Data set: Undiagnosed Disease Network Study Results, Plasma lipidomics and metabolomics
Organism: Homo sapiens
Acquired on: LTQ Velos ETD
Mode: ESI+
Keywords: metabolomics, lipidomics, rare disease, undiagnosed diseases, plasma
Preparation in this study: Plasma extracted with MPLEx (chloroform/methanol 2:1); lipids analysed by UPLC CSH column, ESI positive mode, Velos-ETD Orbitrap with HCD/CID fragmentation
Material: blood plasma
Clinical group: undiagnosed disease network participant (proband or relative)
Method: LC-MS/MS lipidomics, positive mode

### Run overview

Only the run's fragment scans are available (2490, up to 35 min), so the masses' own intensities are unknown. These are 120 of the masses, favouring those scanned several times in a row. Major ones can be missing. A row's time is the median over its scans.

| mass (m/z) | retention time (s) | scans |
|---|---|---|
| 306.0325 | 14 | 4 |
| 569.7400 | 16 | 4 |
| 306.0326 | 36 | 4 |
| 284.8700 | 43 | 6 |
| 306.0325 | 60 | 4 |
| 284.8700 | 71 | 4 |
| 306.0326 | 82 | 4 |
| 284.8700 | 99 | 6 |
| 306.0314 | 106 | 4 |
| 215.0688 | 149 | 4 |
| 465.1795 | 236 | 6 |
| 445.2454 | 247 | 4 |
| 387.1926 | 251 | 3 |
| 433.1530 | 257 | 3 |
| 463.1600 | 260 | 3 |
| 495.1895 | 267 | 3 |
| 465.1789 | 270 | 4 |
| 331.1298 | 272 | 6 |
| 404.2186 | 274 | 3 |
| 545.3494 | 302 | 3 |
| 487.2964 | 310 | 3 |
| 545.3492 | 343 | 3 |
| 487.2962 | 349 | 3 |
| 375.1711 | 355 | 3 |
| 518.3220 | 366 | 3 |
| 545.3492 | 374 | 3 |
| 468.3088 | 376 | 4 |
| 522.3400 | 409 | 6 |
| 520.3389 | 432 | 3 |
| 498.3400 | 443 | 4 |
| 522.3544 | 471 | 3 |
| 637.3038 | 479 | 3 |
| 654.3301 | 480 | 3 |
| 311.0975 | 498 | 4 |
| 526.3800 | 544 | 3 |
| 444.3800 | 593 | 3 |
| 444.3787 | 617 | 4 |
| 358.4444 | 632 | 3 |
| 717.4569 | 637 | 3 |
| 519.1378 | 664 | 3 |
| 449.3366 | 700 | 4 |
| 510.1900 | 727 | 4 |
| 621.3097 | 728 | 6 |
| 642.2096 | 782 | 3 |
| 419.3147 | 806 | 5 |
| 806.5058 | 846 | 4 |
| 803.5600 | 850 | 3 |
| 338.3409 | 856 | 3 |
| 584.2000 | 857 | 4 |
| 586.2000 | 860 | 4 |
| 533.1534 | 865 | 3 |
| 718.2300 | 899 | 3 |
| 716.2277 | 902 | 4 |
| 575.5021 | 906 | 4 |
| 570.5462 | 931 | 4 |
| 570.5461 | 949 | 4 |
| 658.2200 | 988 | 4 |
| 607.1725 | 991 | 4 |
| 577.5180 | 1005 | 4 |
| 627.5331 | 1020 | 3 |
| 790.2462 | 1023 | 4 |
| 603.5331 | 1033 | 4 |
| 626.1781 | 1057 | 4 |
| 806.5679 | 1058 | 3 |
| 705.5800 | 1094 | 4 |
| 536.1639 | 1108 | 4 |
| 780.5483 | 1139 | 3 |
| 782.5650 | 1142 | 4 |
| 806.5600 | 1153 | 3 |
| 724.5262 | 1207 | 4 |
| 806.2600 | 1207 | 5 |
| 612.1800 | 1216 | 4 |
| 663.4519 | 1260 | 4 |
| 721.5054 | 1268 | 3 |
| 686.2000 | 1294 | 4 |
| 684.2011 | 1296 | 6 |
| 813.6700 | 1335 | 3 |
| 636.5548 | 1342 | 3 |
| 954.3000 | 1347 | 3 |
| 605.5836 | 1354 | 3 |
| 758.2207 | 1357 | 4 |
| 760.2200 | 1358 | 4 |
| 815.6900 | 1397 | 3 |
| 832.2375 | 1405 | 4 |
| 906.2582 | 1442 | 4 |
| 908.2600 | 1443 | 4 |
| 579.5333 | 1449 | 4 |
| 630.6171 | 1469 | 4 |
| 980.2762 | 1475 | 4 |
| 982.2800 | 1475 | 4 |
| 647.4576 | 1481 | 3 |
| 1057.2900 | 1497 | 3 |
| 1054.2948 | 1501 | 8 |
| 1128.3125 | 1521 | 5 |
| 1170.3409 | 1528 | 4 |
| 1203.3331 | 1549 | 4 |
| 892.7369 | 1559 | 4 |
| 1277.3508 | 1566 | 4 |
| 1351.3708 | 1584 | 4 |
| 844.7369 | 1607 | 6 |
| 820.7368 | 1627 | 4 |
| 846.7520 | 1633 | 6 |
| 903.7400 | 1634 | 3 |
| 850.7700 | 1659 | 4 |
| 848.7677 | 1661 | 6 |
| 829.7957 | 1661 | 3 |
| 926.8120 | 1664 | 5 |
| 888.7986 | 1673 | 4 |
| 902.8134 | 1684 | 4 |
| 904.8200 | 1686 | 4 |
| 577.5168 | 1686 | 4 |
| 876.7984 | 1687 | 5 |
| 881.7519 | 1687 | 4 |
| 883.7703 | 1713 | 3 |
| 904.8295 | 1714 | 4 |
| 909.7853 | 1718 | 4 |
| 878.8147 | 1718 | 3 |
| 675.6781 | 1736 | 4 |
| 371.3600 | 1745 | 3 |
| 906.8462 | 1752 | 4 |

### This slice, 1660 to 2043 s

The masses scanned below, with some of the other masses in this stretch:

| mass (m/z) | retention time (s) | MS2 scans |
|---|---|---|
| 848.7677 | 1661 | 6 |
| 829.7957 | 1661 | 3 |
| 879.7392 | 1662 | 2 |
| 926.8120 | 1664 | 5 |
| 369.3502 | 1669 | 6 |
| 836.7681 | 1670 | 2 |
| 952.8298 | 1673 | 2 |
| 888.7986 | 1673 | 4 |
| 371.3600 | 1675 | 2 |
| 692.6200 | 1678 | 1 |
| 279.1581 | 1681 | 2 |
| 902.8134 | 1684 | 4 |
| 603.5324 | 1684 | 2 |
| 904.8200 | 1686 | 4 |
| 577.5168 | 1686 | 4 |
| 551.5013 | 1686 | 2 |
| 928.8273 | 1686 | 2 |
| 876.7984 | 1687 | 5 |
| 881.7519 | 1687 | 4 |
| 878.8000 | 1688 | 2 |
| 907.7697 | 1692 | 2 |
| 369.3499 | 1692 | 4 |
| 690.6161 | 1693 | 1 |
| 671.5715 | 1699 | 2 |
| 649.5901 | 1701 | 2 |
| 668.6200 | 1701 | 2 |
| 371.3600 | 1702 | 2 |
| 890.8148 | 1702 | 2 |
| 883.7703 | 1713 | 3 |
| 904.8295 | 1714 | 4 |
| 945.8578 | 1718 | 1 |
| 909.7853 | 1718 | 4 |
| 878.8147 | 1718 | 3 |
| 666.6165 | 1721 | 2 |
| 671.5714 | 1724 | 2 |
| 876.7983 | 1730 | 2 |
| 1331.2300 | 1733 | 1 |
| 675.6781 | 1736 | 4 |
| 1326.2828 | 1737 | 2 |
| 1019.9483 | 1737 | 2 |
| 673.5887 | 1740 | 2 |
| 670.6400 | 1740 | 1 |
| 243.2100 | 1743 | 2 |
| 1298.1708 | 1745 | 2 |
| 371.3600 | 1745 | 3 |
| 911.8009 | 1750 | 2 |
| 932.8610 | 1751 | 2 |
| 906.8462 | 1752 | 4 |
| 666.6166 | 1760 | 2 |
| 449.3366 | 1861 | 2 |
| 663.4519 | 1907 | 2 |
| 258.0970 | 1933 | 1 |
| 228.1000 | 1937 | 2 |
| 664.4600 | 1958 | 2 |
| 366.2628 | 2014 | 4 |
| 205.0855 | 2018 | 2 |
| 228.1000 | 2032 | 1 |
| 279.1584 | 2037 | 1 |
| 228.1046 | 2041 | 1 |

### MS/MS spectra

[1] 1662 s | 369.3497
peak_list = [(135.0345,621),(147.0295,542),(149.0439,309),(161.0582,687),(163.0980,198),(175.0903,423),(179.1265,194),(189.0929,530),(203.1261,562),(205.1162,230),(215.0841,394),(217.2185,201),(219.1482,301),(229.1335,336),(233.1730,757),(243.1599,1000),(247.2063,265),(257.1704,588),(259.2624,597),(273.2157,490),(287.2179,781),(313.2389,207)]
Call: Ion formula C27H45+; adduct and structure open. A better scan would help confirm this. Much of the strong signal is not assigned to this ion.

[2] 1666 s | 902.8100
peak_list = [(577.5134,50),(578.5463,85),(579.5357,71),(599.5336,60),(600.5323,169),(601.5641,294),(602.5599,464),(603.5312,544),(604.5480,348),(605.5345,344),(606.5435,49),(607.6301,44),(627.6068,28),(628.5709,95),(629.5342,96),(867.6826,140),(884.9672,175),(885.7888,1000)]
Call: Tentative composition C57H108NO6+. Likely class: Glycerolipids. A better scan would help confirm this.
Fragment ions:
- 885.7888 C57H105O6+
- 606.5435 C38H72NO4+
- 605.5345 C38H71NO4+•
- 604.5480 C35H74NO6+
- 602.5599 C40H74O3+•
- 579.5357 C37H71O4+

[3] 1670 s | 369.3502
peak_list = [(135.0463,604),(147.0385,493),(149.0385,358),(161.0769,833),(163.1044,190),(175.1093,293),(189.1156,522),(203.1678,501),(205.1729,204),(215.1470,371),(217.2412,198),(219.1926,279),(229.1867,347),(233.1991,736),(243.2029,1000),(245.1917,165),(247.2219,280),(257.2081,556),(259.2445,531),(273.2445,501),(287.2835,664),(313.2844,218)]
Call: Ion formula C27H45+; adduct and structure open. A better scan would help confirm this. Much of the strong signal is not assigned to this ion.

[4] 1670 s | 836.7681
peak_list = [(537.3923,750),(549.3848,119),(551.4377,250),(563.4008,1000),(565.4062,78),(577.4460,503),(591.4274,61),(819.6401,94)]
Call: Ion formula C52H102NO6+; adduct and structure open. A better scan would help confirm this. Much of the strong signal is not assigned to this ion.

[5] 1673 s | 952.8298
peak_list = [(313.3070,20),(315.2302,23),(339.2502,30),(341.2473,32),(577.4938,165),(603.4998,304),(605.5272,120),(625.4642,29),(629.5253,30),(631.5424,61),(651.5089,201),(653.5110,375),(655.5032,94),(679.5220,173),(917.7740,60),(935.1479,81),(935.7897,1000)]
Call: Ion formula C61H110NO6+; adduct and structure open.

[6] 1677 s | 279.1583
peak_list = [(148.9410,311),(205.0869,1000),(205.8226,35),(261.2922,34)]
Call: Ion formula C16H23O4+; adduct and structure open. A better scan would help confirm this.

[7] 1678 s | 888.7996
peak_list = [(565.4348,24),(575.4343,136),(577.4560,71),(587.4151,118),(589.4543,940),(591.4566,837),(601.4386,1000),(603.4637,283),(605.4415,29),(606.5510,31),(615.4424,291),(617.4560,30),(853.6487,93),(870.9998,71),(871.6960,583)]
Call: Tentative composition C56H106NO6+. A better scan would help confirm this. Much of the strong signal is not assigned to this ion.

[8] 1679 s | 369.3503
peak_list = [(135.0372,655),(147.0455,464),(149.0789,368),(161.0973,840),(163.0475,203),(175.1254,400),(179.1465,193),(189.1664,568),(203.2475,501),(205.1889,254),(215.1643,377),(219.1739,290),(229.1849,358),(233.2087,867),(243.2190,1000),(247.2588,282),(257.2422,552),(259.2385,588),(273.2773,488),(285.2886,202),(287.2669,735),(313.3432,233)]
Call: Tentative composition C27H45+. A better scan would help confirm this. Much of the strong signal is not assigned to this ion.

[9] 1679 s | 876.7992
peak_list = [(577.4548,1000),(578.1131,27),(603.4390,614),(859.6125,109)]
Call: Tentative composition C55H106NO6+. Much of the strong signal is not assigned to this ion.

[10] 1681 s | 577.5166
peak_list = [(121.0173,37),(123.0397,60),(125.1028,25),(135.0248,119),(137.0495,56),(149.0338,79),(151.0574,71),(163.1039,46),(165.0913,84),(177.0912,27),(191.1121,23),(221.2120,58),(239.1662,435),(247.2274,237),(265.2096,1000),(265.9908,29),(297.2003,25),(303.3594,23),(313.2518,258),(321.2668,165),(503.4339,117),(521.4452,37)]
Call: Ion formula C37H69O4+; adduct and structure open. A better scan would help confirm this.

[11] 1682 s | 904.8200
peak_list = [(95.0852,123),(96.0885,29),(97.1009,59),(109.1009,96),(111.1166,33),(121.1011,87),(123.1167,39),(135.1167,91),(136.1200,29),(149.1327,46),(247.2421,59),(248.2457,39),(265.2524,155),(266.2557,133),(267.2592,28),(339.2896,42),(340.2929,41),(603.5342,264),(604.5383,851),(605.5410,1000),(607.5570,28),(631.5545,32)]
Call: Tentative composition C57H108NO6+. What was isolated is the M+2 isotope of that ion.

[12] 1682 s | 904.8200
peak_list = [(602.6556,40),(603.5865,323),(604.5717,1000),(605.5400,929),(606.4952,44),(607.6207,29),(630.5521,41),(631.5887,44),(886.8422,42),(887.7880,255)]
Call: Tentative composition C57H108NO6+. What was isolated is the M+2 isotope of that ion.

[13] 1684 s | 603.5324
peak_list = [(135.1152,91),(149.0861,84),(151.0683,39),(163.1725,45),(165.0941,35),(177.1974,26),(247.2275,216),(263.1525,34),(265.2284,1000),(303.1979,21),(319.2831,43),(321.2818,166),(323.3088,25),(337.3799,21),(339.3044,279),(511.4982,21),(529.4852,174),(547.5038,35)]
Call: Ion formula C39H71O4+; adduct and structure open. A better scan would help confirm this. Much of the strong signal is not assigned to this ion.

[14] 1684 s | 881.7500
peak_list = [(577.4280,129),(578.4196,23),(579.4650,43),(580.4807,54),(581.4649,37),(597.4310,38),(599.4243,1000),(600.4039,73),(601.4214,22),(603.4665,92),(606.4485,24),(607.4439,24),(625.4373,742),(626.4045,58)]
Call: Tentative composition C55H102NaO6+. A better scan would help confirm this.

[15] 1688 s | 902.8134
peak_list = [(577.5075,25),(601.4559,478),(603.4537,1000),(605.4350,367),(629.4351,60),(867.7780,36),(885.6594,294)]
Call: Tentative composition C57H108NO6+. A better scan would help confirm this. Much of the strong signal is not assigned to this ion.

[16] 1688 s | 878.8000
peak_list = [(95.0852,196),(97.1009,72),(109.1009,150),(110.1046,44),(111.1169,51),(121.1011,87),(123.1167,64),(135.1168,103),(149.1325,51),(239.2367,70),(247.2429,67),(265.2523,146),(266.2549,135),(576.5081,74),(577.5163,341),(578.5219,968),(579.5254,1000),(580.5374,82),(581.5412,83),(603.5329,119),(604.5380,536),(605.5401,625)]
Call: Low-mass fragments fit 149.1325 C11H17+, 135.1168 C10H15+, 123.1167 C9H15+, 121.1011 C9H13+, 111.1169 C8H15+, 109.1009 C8H13+, 97.1009 C7H13+, 95.0852 C7H11+.

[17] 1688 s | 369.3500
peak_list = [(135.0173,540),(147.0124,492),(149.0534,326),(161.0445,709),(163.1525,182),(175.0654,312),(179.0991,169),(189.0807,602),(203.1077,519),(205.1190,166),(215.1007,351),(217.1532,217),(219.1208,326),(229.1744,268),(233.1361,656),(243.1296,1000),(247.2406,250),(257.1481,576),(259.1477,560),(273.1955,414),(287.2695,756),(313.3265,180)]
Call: Ion formula C27H45+; adduct and structure open. A better scan would help confirm this. Much of the strong signal is not assigned to this ion.

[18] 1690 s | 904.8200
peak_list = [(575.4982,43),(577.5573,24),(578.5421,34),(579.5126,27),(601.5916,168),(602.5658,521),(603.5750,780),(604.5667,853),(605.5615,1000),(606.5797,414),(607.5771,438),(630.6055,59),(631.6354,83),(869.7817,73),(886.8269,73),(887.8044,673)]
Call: Ion formula C57H108NO6+; adduct and structure open. What was isolated is the M+2 isotope of that ion.

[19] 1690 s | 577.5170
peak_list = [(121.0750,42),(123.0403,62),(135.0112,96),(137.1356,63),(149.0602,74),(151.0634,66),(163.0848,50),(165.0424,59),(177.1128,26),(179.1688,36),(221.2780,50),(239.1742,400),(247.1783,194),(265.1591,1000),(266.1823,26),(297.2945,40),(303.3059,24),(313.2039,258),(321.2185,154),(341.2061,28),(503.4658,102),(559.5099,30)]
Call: Tentative composition C37H69O4+. A better scan would help confirm this.

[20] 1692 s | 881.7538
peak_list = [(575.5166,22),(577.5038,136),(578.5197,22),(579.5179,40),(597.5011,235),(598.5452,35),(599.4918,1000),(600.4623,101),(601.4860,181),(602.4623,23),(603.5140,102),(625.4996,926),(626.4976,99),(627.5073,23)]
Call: Ion formula C55H102NaO6+; adduct and structure open. A better scan would help confirm this. Much of the strong signal is not assigned to this ion.

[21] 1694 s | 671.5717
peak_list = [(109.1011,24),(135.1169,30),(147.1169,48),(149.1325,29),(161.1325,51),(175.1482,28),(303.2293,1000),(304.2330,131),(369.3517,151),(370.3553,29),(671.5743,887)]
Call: Tentatively the lipid CE 18:2 (C45H76O2, [M+Na]+).
Fragment ions:
- 671.5743 C45H76NaO2+ precursor
- 369.3517 C27H45+
- 303.2293 C18H32NaO2+
- 161.1325 C12H17+
- 147.1169 C11H15+

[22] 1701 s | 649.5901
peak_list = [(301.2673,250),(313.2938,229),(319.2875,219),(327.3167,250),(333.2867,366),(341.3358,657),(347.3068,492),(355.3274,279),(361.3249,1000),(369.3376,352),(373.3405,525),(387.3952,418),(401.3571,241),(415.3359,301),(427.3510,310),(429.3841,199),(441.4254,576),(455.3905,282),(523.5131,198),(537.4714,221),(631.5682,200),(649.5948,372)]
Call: Comes out with scan 21, and the two masses fit one molecule, C45H76O2, as [M+Na]+ there and [M+H]+ here. So this ion is probably C45H77O2+.

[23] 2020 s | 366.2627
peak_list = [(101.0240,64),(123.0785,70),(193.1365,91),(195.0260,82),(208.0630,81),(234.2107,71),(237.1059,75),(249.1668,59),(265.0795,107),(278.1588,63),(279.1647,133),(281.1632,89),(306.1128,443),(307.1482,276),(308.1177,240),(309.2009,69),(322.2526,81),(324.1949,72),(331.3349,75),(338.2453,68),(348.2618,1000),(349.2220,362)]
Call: Tentative composition C21H36NO4+. Much of the strong signal is not assigned to this ion.

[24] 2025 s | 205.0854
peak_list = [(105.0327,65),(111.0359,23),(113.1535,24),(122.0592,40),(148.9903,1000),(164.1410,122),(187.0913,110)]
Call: Tentative composition C12H13O3+. A better scan would help confirm this. Much of the strong signal is not assigned to this ion.

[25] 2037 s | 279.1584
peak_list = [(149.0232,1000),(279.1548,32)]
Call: C16H23O4+; most likely C16H22O4 as [M+H]+. No structure assigned. Likely class: Benzene and substituted derivatives.
Structure candidates for C16H22O4 [M+H]+, most likely first:
- Dibutyl phthalate, CCCCOC(=O)c1ccccc1C(=O)OCCCC 27%
- Octyl hydrogen phthalate, CCCCCCCCOC(=O)c1ccccc1C(=O)O 8%
- Diisobutyl phthalate, CC(C)COC(=O)c1ccccc1C(=O)OCC(C)C 7%
- none of these 58%
Fragment ions:
- 149.0232 C8H5O3+

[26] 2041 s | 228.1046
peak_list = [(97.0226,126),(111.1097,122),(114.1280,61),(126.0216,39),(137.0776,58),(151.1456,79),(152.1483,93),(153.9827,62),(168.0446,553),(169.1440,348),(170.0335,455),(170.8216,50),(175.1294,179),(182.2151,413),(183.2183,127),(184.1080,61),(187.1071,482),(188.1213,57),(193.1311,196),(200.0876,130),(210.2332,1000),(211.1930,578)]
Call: Low-mass fragments fit 114.1280 C7H16N+.

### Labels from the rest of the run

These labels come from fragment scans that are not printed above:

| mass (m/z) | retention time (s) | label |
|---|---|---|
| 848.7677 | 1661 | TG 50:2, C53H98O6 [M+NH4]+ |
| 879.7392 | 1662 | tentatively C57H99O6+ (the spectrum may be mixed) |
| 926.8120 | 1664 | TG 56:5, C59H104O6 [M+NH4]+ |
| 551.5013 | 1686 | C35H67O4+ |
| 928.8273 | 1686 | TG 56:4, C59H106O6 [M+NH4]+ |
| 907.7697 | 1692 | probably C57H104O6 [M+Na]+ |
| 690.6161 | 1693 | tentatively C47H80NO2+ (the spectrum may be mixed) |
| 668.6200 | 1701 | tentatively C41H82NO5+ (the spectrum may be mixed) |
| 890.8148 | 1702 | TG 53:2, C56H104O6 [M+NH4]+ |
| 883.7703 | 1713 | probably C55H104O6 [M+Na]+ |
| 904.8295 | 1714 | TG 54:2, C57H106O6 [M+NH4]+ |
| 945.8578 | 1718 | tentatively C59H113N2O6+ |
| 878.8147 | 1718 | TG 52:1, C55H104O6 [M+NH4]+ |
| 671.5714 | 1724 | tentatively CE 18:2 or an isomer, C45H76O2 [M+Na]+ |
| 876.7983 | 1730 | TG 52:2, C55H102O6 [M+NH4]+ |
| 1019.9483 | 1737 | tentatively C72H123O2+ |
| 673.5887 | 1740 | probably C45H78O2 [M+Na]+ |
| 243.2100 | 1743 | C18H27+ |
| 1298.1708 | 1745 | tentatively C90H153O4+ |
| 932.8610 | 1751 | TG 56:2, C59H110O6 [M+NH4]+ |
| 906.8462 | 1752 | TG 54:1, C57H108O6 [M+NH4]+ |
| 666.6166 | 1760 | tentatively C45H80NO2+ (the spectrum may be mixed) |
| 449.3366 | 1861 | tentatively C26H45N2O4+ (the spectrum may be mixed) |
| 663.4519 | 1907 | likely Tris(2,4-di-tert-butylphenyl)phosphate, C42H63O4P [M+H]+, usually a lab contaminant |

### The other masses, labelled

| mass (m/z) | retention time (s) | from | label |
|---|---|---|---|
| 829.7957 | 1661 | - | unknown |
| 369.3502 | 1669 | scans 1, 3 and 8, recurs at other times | probably C27H45+ (the spectrum may be mixed) (perhaps background, or a peak's tail) |
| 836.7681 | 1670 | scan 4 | probably C52H102NO6+ (the spectrum may be mixed) |
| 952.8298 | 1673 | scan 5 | probably C61H110NO6+ |
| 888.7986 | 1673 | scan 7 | tentatively C56H106NO6+ (the spectrum may be mixed) |
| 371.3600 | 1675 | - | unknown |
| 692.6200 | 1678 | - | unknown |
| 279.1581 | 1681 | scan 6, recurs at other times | probably C16H23O4+ (perhaps background, or a peak's tail) |
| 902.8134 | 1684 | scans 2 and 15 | tentatively C57H108NO6+ |
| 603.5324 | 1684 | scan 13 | probably C39H71O4+ (the spectrum may be mixed) |
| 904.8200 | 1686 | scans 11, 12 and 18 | perhaps an isotope peak of C57H108NO6+ |
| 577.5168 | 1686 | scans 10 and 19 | probably C37H69O4+ |
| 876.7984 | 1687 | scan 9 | tentatively C55H106NO6+ (the spectrum may be mixed) |
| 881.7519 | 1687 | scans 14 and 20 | tentatively C55H102NaO6+ |
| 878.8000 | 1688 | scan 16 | unknown |
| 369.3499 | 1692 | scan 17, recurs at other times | probably C27H45+ (the spectrum may be mixed) (perhaps background, or a peak's tail) |
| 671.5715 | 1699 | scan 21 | tentatively CE 18:2, C45H76O2 [M+Na]+ |
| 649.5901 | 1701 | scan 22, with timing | probably [M+H]+ of the molecule that gives 671.5715 (tentatively CE 18:2) |
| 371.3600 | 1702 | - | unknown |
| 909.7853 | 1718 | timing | probably [M+Na]+ of the molecule that gives 904.8295 (TG 54:2) |
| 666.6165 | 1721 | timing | probably [M+NH4]+ of the molecule that gives 671.5714 (tentatively CE 18:2 or an isomer) |
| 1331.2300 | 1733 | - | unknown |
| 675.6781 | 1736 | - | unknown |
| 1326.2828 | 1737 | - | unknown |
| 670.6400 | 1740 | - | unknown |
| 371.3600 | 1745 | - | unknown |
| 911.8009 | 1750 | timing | probably [M+Na]+ of the molecule that gives 906.8462 (TG 54:1) |
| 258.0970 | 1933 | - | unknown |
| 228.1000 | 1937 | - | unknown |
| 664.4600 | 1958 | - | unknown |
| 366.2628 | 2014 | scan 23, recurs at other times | tentatively C21H36NO4+ (the spectrum may be mixed) (perhaps background, or a peak's tail) |
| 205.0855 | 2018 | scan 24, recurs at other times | tentatively C12H13O3+ (the spectrum may be mixed) (perhaps background, or a peak's tail) |
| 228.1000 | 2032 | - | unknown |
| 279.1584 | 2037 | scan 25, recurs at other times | probably C16H22O4 [M+H]+ (perhaps background, or a peak's tail) |
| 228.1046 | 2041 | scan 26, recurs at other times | unknown (perhaps background, or a peak's tail) |

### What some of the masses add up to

- At 1699 s, 2 masses probably come from one molecule, tentatively CE 18:2 (C45H76O2): 671.5715 [M+Na]+ and 649.5901 [M+H]+.
- At 1714 s, 2 masses probably come from one molecule, TG 54:2 (C57H106O6): 904.8295 [M+NH4]+ and 909.7853 [M+Na]+.
- At 1724 s, 2 masses probably come from one molecule, tentatively CE 18:2 or an isomer (C45H76O2): 671.5714 [M+Na]+ and 666.6165 [M+NH4]+.
- At 1752 s, 2 masses probably come from one molecule, TG 54:1 (C57H108O6): 906.8462 [M+NH4]+ and 911.8009 [M+Na]+.